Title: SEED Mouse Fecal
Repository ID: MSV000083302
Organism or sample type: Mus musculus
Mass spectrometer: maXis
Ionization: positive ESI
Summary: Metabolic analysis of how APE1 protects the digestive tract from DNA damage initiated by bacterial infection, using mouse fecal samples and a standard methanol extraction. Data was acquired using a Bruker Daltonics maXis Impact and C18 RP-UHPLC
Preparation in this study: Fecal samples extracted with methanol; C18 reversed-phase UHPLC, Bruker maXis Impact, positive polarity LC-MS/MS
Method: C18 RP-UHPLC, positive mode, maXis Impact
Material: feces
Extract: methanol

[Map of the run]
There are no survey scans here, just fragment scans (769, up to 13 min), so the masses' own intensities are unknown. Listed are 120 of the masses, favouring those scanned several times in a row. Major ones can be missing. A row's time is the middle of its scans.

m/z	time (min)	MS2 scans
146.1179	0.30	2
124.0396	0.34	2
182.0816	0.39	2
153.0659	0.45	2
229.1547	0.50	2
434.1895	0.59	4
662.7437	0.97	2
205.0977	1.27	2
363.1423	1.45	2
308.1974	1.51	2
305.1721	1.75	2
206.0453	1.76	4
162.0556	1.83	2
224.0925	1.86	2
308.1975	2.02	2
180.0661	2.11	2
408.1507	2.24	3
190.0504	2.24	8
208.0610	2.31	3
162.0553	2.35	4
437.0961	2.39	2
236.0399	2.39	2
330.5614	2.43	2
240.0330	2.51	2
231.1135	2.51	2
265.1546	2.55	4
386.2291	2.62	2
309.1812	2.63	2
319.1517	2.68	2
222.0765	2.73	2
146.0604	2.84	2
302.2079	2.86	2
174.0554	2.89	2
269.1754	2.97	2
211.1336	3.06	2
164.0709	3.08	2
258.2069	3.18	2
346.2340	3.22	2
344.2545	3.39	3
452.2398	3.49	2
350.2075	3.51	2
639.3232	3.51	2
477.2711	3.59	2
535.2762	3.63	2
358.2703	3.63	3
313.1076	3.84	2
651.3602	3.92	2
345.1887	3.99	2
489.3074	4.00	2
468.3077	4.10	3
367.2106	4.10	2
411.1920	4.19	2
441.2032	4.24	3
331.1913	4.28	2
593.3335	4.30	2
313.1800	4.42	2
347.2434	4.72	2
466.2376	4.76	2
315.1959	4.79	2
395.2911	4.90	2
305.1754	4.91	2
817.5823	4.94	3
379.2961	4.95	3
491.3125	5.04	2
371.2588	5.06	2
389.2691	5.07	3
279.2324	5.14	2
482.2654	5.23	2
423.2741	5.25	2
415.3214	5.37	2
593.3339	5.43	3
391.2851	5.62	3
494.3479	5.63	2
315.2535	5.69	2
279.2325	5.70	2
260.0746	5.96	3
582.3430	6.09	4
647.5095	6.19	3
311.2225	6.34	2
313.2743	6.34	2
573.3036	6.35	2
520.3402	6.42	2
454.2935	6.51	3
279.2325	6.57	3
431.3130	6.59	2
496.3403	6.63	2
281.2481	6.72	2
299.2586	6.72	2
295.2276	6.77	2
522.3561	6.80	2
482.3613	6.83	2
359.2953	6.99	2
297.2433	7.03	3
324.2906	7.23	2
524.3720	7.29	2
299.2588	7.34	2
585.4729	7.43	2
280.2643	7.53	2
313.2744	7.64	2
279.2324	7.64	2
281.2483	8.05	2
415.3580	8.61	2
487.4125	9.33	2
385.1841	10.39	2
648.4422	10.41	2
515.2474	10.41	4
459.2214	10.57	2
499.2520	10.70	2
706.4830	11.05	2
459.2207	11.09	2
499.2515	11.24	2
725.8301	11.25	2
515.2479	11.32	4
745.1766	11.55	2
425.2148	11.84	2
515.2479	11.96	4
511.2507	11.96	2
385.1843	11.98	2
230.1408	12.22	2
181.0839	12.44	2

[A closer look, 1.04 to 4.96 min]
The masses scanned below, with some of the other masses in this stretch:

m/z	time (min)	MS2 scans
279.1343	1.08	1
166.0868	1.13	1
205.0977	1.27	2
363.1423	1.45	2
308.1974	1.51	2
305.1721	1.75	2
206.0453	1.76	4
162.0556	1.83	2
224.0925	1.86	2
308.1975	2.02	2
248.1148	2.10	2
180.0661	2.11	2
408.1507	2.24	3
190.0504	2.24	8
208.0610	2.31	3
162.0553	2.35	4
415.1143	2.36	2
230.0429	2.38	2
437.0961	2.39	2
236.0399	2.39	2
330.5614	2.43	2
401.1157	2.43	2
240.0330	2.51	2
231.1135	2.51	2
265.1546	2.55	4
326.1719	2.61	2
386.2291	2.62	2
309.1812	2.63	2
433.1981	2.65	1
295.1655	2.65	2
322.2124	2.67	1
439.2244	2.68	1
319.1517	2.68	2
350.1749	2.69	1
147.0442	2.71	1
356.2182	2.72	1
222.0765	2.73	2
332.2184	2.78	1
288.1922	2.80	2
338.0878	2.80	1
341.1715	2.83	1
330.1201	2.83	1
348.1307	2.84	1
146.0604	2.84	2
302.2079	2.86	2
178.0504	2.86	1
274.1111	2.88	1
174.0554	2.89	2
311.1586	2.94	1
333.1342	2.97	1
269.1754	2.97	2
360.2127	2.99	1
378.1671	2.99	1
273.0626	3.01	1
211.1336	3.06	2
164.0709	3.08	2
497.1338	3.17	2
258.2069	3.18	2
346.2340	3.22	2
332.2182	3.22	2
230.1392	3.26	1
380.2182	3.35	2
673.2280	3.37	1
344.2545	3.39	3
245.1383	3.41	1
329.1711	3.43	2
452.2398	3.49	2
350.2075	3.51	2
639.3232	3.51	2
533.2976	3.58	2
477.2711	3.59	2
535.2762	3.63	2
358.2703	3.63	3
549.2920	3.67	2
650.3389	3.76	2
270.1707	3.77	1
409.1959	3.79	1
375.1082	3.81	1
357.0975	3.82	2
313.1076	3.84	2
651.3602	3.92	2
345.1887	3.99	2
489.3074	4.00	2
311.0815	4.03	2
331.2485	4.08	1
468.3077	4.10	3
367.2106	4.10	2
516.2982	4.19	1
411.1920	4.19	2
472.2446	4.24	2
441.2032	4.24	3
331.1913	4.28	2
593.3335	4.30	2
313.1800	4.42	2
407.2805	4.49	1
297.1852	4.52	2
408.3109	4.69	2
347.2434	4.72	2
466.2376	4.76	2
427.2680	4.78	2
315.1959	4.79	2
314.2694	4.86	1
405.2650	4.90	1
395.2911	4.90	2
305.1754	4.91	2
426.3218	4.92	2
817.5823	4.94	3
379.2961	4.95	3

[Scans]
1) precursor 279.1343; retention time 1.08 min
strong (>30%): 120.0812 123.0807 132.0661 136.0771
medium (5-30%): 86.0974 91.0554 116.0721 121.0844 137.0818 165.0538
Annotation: Assigned ions: 132.0661 C5H10NO3+, 120.0812 C8H10N+. Likely formula C14H18N2O4 ([M+H]+, ion C14H19N2O4+).
Candidates for C14H18N2O4 [M+H]+, with the chance of each:
  NC(Cc1ccccc1)C(=O)N1CC(O)CC1C(=O)O 0.08
  prolyltyrosine, O=C(O)C(Cc1ccc(O)cc1)NC(=O)C1CCCN1 0.05
  none of these 0.87

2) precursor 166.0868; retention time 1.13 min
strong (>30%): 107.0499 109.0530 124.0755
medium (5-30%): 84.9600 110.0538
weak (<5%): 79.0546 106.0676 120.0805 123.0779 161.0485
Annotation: Peaks explained: 124.0755 C7H10NO+, 107.0499 C7H7O+. Likely formula C9H11NO2 ([M+H]+, ion C9H12NO2+).
Candidates for C9H11NO2 [M+H]+, with the chance of each:
  N-(4-hydroxy-2-methylphenyl)acetamide, CC(=O)Nc1ccc(O)cc1C 0.21
  none of these 0.79

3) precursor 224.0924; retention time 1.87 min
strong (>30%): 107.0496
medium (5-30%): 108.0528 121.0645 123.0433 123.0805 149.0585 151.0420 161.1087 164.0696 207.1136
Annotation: Fragments: 121.0645 C8H9O+, 107.0496 C7H7O+. Likely formula C11H13NO4 ([M+H]+, ion C11H14NO4+).

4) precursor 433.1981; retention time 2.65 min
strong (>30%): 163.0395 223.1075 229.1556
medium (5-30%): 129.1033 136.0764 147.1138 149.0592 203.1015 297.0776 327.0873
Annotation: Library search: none. Formula: undetermined. Low-mass fragments fit 136.0764 C8H10NO+.

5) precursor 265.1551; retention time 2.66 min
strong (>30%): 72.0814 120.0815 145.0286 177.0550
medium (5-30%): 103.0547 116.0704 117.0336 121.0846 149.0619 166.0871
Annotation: Fragment formulas: 177.0550 C10H9O3+, 145.0286 C9H5O2+, 120.0815 C8H10N+, 72.0814 C4H10N+. Likely Phenylalanylvaline, CC(C)C(NC(=O)C(N)Cc1ccccc1)C(=O)O or a close isomer (C14H20N2O3, [M+H]+).
Candidates for C14H20N2O3 [M+H]+, with the chance of each:
  Phenylalanylvaline, CC(C)C(NC(=O)C(N)Cc1ccccc1)C(=O)O 0.47
  none of these 0.53

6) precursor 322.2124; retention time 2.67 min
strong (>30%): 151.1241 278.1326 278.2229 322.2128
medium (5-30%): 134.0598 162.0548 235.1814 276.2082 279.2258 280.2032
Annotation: Tentative composition C17H28N3O3+. A better scan would help confirm this.

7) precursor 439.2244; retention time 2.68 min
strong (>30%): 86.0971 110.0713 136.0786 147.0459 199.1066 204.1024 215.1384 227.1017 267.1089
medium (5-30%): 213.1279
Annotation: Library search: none. Formula: undetermined. Low-mass fragments fit 110.0713 C5H8N3+, 86.0971 C5H12N+.

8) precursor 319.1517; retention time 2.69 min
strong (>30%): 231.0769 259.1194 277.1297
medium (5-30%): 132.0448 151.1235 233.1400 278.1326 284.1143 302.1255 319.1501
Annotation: Tentative composition C14H19N6O3+. A better scan would help confirm this.

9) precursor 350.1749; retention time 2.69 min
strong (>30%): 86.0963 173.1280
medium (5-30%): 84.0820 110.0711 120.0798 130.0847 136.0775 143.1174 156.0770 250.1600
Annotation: Assigned product ions: 173.1280 C8H17N2O2+, 156.0770 C6H10N3O2+, 143.1174 C7H15N2O+, 110.0711 C5H8N3+, 86.0963 C5H12N+. Likely formula C14H27N3O5S ([M+H]+, ion C14H28N3O5S+).
Candidates for C14H27N3O5S [M+H]+, with the chance of each:
  Ser-Leu-Met, CSCCC(NC(=O)C(CC(C)C)NC(=O)C(N)CO)C(=O)O 0.06
  Ser-Ile-Met, CCC(C)C(NC(=O)C(N)CO)C(=O)NC(CCSC)C(=O)O 0.05
  none of these 0.89

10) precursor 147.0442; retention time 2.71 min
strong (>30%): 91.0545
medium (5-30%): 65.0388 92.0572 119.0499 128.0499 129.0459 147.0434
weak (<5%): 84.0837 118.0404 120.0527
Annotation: Assigned ions: 119.0499 C8H7O+, 91.0545 C7H7+, 65.0388 C5H5+. Ion formula C9H7O2+; adduct and structure open. Possibly formed in the source.

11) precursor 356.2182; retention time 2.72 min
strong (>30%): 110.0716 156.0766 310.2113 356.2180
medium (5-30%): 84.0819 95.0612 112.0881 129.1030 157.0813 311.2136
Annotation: Likely formula C17H29N3O5 ([M+H]+, ion C17H30N3O5+). A better scan would help confirm this.

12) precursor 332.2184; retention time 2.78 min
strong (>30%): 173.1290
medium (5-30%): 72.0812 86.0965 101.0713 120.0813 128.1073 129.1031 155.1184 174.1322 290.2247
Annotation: Assigned ions: 173.1290 C8H17N2O2+, 129.1031 C6H13N2O+, 128.1073 C7H14NO+. Likely formula C15H29N3O5 ([M+H]+, ion C15H30N3O5+).
Candidates for C15H29N3O5 [M+H]+, with the chance of each:
  Thr-Val-Ile, CCC(C)C(NC(=O)C(NC(=O)C(N)C(C)O)C(C)C)C(=O)O 0.19
  Thr-Val-Leu, CC(C)CC(NC(=O)C(NC(=O)C(N)C(C)O)C(C)C)C(=O)O 0.17
  none of these 0.64

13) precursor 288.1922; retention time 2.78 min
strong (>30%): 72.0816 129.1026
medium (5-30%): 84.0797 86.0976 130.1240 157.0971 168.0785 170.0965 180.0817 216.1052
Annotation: Assigned ions: 170.0965 C12H12N+, 129.1026 C6H13N2O+, 86.0976 C5H12N+, 72.0816 C4H10N+. Likely formula C13H25N3O4 ([M+H]+, ion C13H26N3O4+).

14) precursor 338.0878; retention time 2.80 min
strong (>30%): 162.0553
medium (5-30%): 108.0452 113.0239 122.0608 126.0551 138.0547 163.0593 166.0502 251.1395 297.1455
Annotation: Peaks explained: 166.0502 C8H8NO3+, 162.0553 C9H8NO2+, 108.0452 C6H6NO+. Likely formula C15H15NO8 ([M+H]+, ion C15H16NO8+).

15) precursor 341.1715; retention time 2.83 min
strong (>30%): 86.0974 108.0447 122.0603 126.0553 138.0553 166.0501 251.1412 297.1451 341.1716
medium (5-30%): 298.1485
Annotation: Ion formula C16H25N2O6+; adduct and structure open. Possibly formed in the source.

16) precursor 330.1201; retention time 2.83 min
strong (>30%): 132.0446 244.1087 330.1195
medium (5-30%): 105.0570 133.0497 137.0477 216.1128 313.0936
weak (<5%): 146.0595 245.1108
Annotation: Likely formula C15H15N5O4 ([M+H]+, ion C15H16N5O4+). A better scan would help confirm this.

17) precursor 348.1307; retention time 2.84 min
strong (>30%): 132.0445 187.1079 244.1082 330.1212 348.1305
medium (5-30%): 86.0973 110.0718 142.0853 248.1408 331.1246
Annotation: Tentative composition C15H18N5O5+. This ion alone may not settle the call.

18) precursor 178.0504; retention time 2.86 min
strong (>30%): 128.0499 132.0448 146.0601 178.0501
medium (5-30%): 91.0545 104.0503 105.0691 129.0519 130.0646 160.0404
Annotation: Fragment formulas: 160.0404 C9H6NO2+, 132.0448 C8H6NO+. Likely formula C9H7NO3 ([M+H]+, ion C9H8NO3+).

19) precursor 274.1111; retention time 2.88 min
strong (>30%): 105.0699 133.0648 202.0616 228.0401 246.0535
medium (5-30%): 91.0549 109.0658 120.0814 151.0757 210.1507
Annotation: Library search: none. Formula: undetermined. Low-mass fragments fit 120.0814 C8H10N+, 105.0699 C8H9+, 91.0549 C7H7+.

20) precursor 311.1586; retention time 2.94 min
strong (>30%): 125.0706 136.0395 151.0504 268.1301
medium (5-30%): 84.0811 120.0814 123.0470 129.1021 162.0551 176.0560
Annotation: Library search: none. Formula: undetermined. Low-mass fragments fit 120.0814 C8H10N+, 84.0811 C5H10N+.

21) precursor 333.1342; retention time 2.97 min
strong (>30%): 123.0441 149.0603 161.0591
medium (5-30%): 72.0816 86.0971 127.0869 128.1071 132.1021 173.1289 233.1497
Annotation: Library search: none. Formula: undetermined. Low-mass fragments fit 173.1289 C8H17N2O2+, 128.1071 C7H14NO+, 127.0869 C6H11N2O+, 123.0441 C7H7O2+, 86.0971 C5H12N+.

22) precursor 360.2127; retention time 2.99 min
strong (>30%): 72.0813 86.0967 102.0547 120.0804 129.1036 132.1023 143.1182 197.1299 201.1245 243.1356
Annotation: Assigned ions: 201.1245 C9H17N2O3+, 197.1299 C10H17N2O2+, 132.1023 C6H14NO2+, 86.0967 C5H12N+. Likely formula C16H29N3O6 ([M+H]+, ion C16H30N3O6+).
Candidates for C16H29N3O6 [M+H]+, with the chance of each:
  Val-Glu-Leu, CC(C)CC(NC(=O)C(CCC(=O)O)NC(=O)C(N)C(C)C)C(=O)O 0.11
  Glu-Leu-Val, CC(C)CC(NC(=O)C(N)CCC(=O)O)C(=O)NC(C(=O)O)C(C)C 0.06
  Val-Glu-Ile, CCC(C)C(NC(=O)C(CCC(=O)O)NC(=O)C(N)C(C)C)C(=O)O 0.06
  Glu-Val-Leu, CC(C)CC(NC(=O)C(NC(=O)C(N)CCC(=O)O)C(C)C)C(=O)O 0.04
  Glu-Ile-Val, CCC(C)C(NC(=O)C(N)CCC(=O)O)C(=O)NC(C(=O)O)C(C)C 0.03
  none of these 0.70

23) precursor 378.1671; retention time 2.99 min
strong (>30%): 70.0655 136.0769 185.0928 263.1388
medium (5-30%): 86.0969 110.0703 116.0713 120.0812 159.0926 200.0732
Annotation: Fragment formulas: 185.0928 C8H13N2O3+, 70.0655 C4H8N+. Likely formula C18H23N3O6 ([M+H]+, ion C18H24N3O6+).
Candidates for C18H23N3O6 [M+H]+, with the chance of each:
  Asp-Phe-Pro, NC(CC(=O)O)C(=O)NC(Cc1ccccc1)C(=O)N1CCCC1C(=O)O 0.11
  Asp-Pro-Phe, NC(CC(=O)O)C(=O)N1CCCC1C(=O)NC(Cc1ccccc1)C(=O)O 0.09
  none of these 0.80

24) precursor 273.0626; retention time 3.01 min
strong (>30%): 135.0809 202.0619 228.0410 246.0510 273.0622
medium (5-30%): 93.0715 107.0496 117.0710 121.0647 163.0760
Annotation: Peaks explained: 246.0510 C11H8N3O4+, 228.0410 C11H6N3O3+, 202.0619 C10H8N3O2+. Likely formula C12H8N4O4 ([M+H]+, ion C12H9N4O4+).
Candidates for C12H8N4O4 [M+H]+, with the chance of each:
  4-(2,6-dioxo-3,7-dihydropurin-8-yl)benzoic acid, O=C(O)c1ccc(-c2nc3[nH]c(=O)[nH]c(=O)c3[nH]2)cc1 0.16
  10-methyl-2,4-dioxobenzo[g]pteridine-7-carboxylic acid, Cn1c2nc(=O)[nH]c(=O)c-2nc2cc(C(=O)O)ccc21 0.15
  7-methyl-2,4-dioxo-1H-benzo[g]pteridine-8-carboxylic acid, Cc1cc2nc3c(=O)[nH]c(=O)[nH]c3nc2cc1C(=O)O 0.07
  none of these 0.62

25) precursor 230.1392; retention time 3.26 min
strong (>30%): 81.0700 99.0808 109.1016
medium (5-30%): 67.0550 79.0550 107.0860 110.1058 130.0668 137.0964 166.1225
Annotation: Fragment formulas: 109.1016 C8H13+, 99.0808 C6H11O+, 81.0700 C6H9+. Ion formula C11H20NO4+; adduct and structure open.

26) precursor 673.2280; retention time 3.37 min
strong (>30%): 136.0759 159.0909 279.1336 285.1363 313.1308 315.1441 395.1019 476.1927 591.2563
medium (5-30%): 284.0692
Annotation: Fragment formulas: 591.2563 C30H35N6O7+, 315.1441 C15H23O7+, 136.0759 C8H10NO+. Likely formula C30H36N6O10S ([M+H]+, ion C30H37N6O10S+).

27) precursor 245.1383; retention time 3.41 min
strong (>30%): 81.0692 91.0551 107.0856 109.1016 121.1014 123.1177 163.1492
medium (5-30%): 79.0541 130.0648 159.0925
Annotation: Ion formula C12H21O5+; adduct and structure open. This ion alone may not settle the call.

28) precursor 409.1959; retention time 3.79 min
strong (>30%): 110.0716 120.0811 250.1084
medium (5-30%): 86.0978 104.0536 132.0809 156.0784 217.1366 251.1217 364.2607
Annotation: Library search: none. Formula: undetermined. Low-mass fragments fit 132.0809 C9H10N+, 120.0811 C8H10N+, 110.0716 C5H8N3+.

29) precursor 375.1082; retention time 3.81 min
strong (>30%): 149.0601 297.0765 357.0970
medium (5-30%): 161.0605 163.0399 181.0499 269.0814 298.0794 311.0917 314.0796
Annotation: Assigned ions: 357.0970 C19H17O7+, 297.0765 C17H13O5+, 181.0499 C9H9O4+, 163.0399 C9H7O3+, 161.0605 C10H9O2+, 149.0601 C9H9O2+. Likely formula C19H18O8 ([M+H]+, ion C19H19O8+).

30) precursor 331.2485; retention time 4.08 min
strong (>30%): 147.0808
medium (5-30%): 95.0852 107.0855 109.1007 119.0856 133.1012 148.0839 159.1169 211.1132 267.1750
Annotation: Ion formula C18H35O5+; adduct and structure open. This ion alone may not settle the call.

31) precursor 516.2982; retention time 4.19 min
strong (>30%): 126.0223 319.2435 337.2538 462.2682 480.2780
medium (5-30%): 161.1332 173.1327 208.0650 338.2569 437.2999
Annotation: Ion formula C26H46NO7S+; adduct and structure open.
Candidates for C26H45NO7S [M+H]+, with the chance of each:
  taurohyocholic acid, CC(CCC(=O)NCCS(=O)(=O)O)C1CCC2C3C(O)C(O)C4CC(O)CCC4(C)C3CCC12C 0.15
  none of these 0.85

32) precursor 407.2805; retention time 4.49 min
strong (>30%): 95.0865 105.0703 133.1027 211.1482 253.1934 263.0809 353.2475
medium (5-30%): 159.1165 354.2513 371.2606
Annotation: Assigned product ions: 353.2475 C24H33O2+, 95.0865 C7H11+. Ion formula C24H39O5+; adduct and structure open. Much of the strong signal is not assigned to this ion.

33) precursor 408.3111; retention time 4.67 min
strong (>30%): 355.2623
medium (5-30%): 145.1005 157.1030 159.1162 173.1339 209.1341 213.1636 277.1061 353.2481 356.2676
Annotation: Ion formula C24H42NO4+; adduct and structure open. A better scan would help confirm this.

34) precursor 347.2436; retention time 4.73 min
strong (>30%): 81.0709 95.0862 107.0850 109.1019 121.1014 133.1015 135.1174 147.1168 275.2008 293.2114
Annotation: Likely formula C18H34O6 ([M+H]+, ion C18H35O6+).

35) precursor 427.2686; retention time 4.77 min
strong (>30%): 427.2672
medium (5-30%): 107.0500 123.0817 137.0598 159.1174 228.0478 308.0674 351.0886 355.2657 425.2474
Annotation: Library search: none. Formula: undetermined. Low-mass fragments fit 159.1174 C12H15+, 107.0500 C7H7O+.

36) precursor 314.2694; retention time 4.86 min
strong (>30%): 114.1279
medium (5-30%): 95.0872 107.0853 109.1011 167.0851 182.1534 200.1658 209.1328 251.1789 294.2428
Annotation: Assigned product ions: 200.1658 C11H22NO2+, 109.1011 C8H13+, 107.0853 C8H11+. Ion formula C18H36NO3+; adduct and structure open.

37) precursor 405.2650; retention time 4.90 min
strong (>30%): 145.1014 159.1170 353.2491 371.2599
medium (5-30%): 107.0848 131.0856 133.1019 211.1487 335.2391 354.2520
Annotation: Assigned product ions: 211.1487 C16H19+, 159.1170 C12H15+, 145.1014 C11H13+. Ion formula C24H37O5+; adduct and structure open.

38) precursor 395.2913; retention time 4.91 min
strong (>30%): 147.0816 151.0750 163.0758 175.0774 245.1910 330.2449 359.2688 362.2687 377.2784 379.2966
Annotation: Assigned product ions: 359.2688 C22H35N2O2+, 147.0816 C10H11O+. Tentative composition C22H39N2O4+.

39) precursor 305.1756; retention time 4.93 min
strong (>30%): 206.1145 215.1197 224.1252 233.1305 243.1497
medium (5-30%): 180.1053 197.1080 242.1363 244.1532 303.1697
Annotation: Ion formula C18H25O4+; adduct and structure open. A better scan would help confirm this. Much of the strong signal is not assigned to this ion.

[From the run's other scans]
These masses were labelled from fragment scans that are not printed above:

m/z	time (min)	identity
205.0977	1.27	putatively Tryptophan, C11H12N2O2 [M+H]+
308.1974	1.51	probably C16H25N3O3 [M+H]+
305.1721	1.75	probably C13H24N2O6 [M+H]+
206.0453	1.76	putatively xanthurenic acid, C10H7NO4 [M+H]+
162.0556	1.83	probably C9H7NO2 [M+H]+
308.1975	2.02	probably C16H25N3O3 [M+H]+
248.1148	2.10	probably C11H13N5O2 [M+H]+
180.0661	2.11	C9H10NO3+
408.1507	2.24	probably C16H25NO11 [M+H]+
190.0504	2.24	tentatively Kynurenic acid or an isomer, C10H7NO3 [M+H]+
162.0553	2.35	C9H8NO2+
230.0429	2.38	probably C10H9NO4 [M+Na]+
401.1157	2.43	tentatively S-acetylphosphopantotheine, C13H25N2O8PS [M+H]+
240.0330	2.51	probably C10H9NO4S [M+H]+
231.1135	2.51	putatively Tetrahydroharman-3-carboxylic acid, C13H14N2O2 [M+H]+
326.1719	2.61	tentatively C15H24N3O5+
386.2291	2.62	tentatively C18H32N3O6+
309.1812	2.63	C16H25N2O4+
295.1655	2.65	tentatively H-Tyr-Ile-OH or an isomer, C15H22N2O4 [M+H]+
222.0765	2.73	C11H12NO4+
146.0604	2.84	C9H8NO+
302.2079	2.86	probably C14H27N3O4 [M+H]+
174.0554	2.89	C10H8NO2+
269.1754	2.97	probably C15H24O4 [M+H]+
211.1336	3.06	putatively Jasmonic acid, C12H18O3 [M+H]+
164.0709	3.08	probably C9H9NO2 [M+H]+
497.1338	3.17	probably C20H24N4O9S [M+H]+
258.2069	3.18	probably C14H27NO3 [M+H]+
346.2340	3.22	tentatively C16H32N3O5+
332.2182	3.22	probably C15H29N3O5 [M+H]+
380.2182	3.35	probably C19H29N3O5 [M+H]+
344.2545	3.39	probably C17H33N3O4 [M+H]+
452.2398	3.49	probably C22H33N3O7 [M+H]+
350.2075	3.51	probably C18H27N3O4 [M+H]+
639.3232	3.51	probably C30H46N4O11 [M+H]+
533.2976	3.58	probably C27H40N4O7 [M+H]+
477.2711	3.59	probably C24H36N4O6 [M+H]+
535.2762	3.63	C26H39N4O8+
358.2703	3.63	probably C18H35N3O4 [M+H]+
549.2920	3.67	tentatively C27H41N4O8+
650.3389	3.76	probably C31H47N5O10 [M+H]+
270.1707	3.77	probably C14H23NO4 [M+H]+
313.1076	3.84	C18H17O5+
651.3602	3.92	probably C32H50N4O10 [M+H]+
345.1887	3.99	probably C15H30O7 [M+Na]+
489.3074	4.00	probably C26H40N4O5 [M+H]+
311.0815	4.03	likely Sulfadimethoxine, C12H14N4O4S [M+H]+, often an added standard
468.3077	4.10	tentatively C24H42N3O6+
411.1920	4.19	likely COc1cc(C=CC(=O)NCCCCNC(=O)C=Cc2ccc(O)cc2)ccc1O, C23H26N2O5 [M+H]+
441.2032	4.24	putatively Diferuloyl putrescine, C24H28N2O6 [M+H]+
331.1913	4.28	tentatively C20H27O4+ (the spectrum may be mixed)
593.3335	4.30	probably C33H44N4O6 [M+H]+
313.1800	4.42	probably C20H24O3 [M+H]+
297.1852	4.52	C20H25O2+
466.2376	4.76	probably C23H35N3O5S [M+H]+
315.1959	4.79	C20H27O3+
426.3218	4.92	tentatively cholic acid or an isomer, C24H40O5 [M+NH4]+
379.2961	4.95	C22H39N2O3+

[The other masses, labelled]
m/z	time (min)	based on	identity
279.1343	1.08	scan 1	probably C14H18N2O4 [M+H]+
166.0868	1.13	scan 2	probably C9H11NO2 [M+H]+
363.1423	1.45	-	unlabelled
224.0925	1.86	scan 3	probably C11H13NO4 [M+H]+
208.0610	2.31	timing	probably [M+H]+ of the molecule that gives 230.0429 (C10H9NO4)
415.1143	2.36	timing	probably [2M+H]+ of the molecule that gives 230.0429 (C10H9NO4)
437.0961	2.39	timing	probably [2M+Na]+ of the molecule that gives 230.0429 (C10H9NO4)
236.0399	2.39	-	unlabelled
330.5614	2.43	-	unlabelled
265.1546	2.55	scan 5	likely Phenylalanylvaline or an isomer, C14H20N2O3 [M+H]+
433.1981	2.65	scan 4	unlabelled
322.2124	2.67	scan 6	tentatively C17H28N3O3+
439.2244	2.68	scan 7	unlabelled
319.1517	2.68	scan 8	tentatively C14H19N6O3+
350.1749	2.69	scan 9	probably C14H27N3O5S [M+H]+
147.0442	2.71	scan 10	C9H7O2+
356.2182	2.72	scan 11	probably C17H29N3O5 [M+H]+
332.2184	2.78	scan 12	probably C15H29N3O5 [M+H]+
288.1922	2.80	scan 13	probably C13H25N3O4 [M+H]+
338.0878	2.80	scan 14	probably C15H15NO8 [M+H]+
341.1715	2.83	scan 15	probably C16H25N2O6+
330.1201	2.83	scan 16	probably C15H15N5O4 [M+H]+
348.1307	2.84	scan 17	tentatively C15H18N5O5+
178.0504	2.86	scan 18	probably C9H7NO3 [M+H]+
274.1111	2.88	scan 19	unlabelled
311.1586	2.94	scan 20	unlabelled
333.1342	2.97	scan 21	unlabelled
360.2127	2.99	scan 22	probably C16H29N3O6 [M+H]+
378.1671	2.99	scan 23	probably C18H23N3O6 [M+H]+
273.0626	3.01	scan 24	probably C12H8N4O4 [M+H]+
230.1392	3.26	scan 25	C11H20NO4+
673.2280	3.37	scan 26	probably C30H36N6O10S [M+H]+
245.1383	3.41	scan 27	probably C12H21O5+
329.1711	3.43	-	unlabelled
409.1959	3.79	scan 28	unlabelled
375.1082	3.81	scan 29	probably C19H18O8 [M+H]+
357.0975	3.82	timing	probably [M+H-H2O]+ of the molecule that gives 375.1082 (C19H18O8)
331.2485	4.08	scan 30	probably C18H35O5+
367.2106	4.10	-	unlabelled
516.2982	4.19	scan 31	C26H46NO7S+
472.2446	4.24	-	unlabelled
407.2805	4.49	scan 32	probably C24H39O5+ (the spectrum may be mixed)
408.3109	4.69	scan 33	probably C24H42NO4+
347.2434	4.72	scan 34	probably C18H34O6 [M+H]+
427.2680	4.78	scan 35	unlabelled
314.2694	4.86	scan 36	C18H36NO3+
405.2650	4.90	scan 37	probably C24H37O5+
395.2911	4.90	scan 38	tentatively C22H39N2O4+
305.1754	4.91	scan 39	probably C18H25O4+ (the spectrum may be mixed)
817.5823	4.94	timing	probably [2M+H]+ of the molecule that gives 426.3218 (tentatively cholic acid or an isomer)

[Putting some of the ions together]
- At 2.38 min, 4 masses probably come from one molecule, C10H9NO4: 230.0429 [M+Na]+, 208.0610 [M+H]+, 415.1143 [2M+H]+ and 437.0961 [2M+Na]+.
- At 3.81 min, 2 masses probably come from one molecule, C19H18O8: 375.1082 [M+H]+ and 357.0975 [M+H-H2O]+.
- At 4.92 min, 2 masses probably come from one molecule, tentatively cholic acid or an isomer (C24H40O5): 426.3218 [M+NH4]+ and 817.5823 [2M+H]+.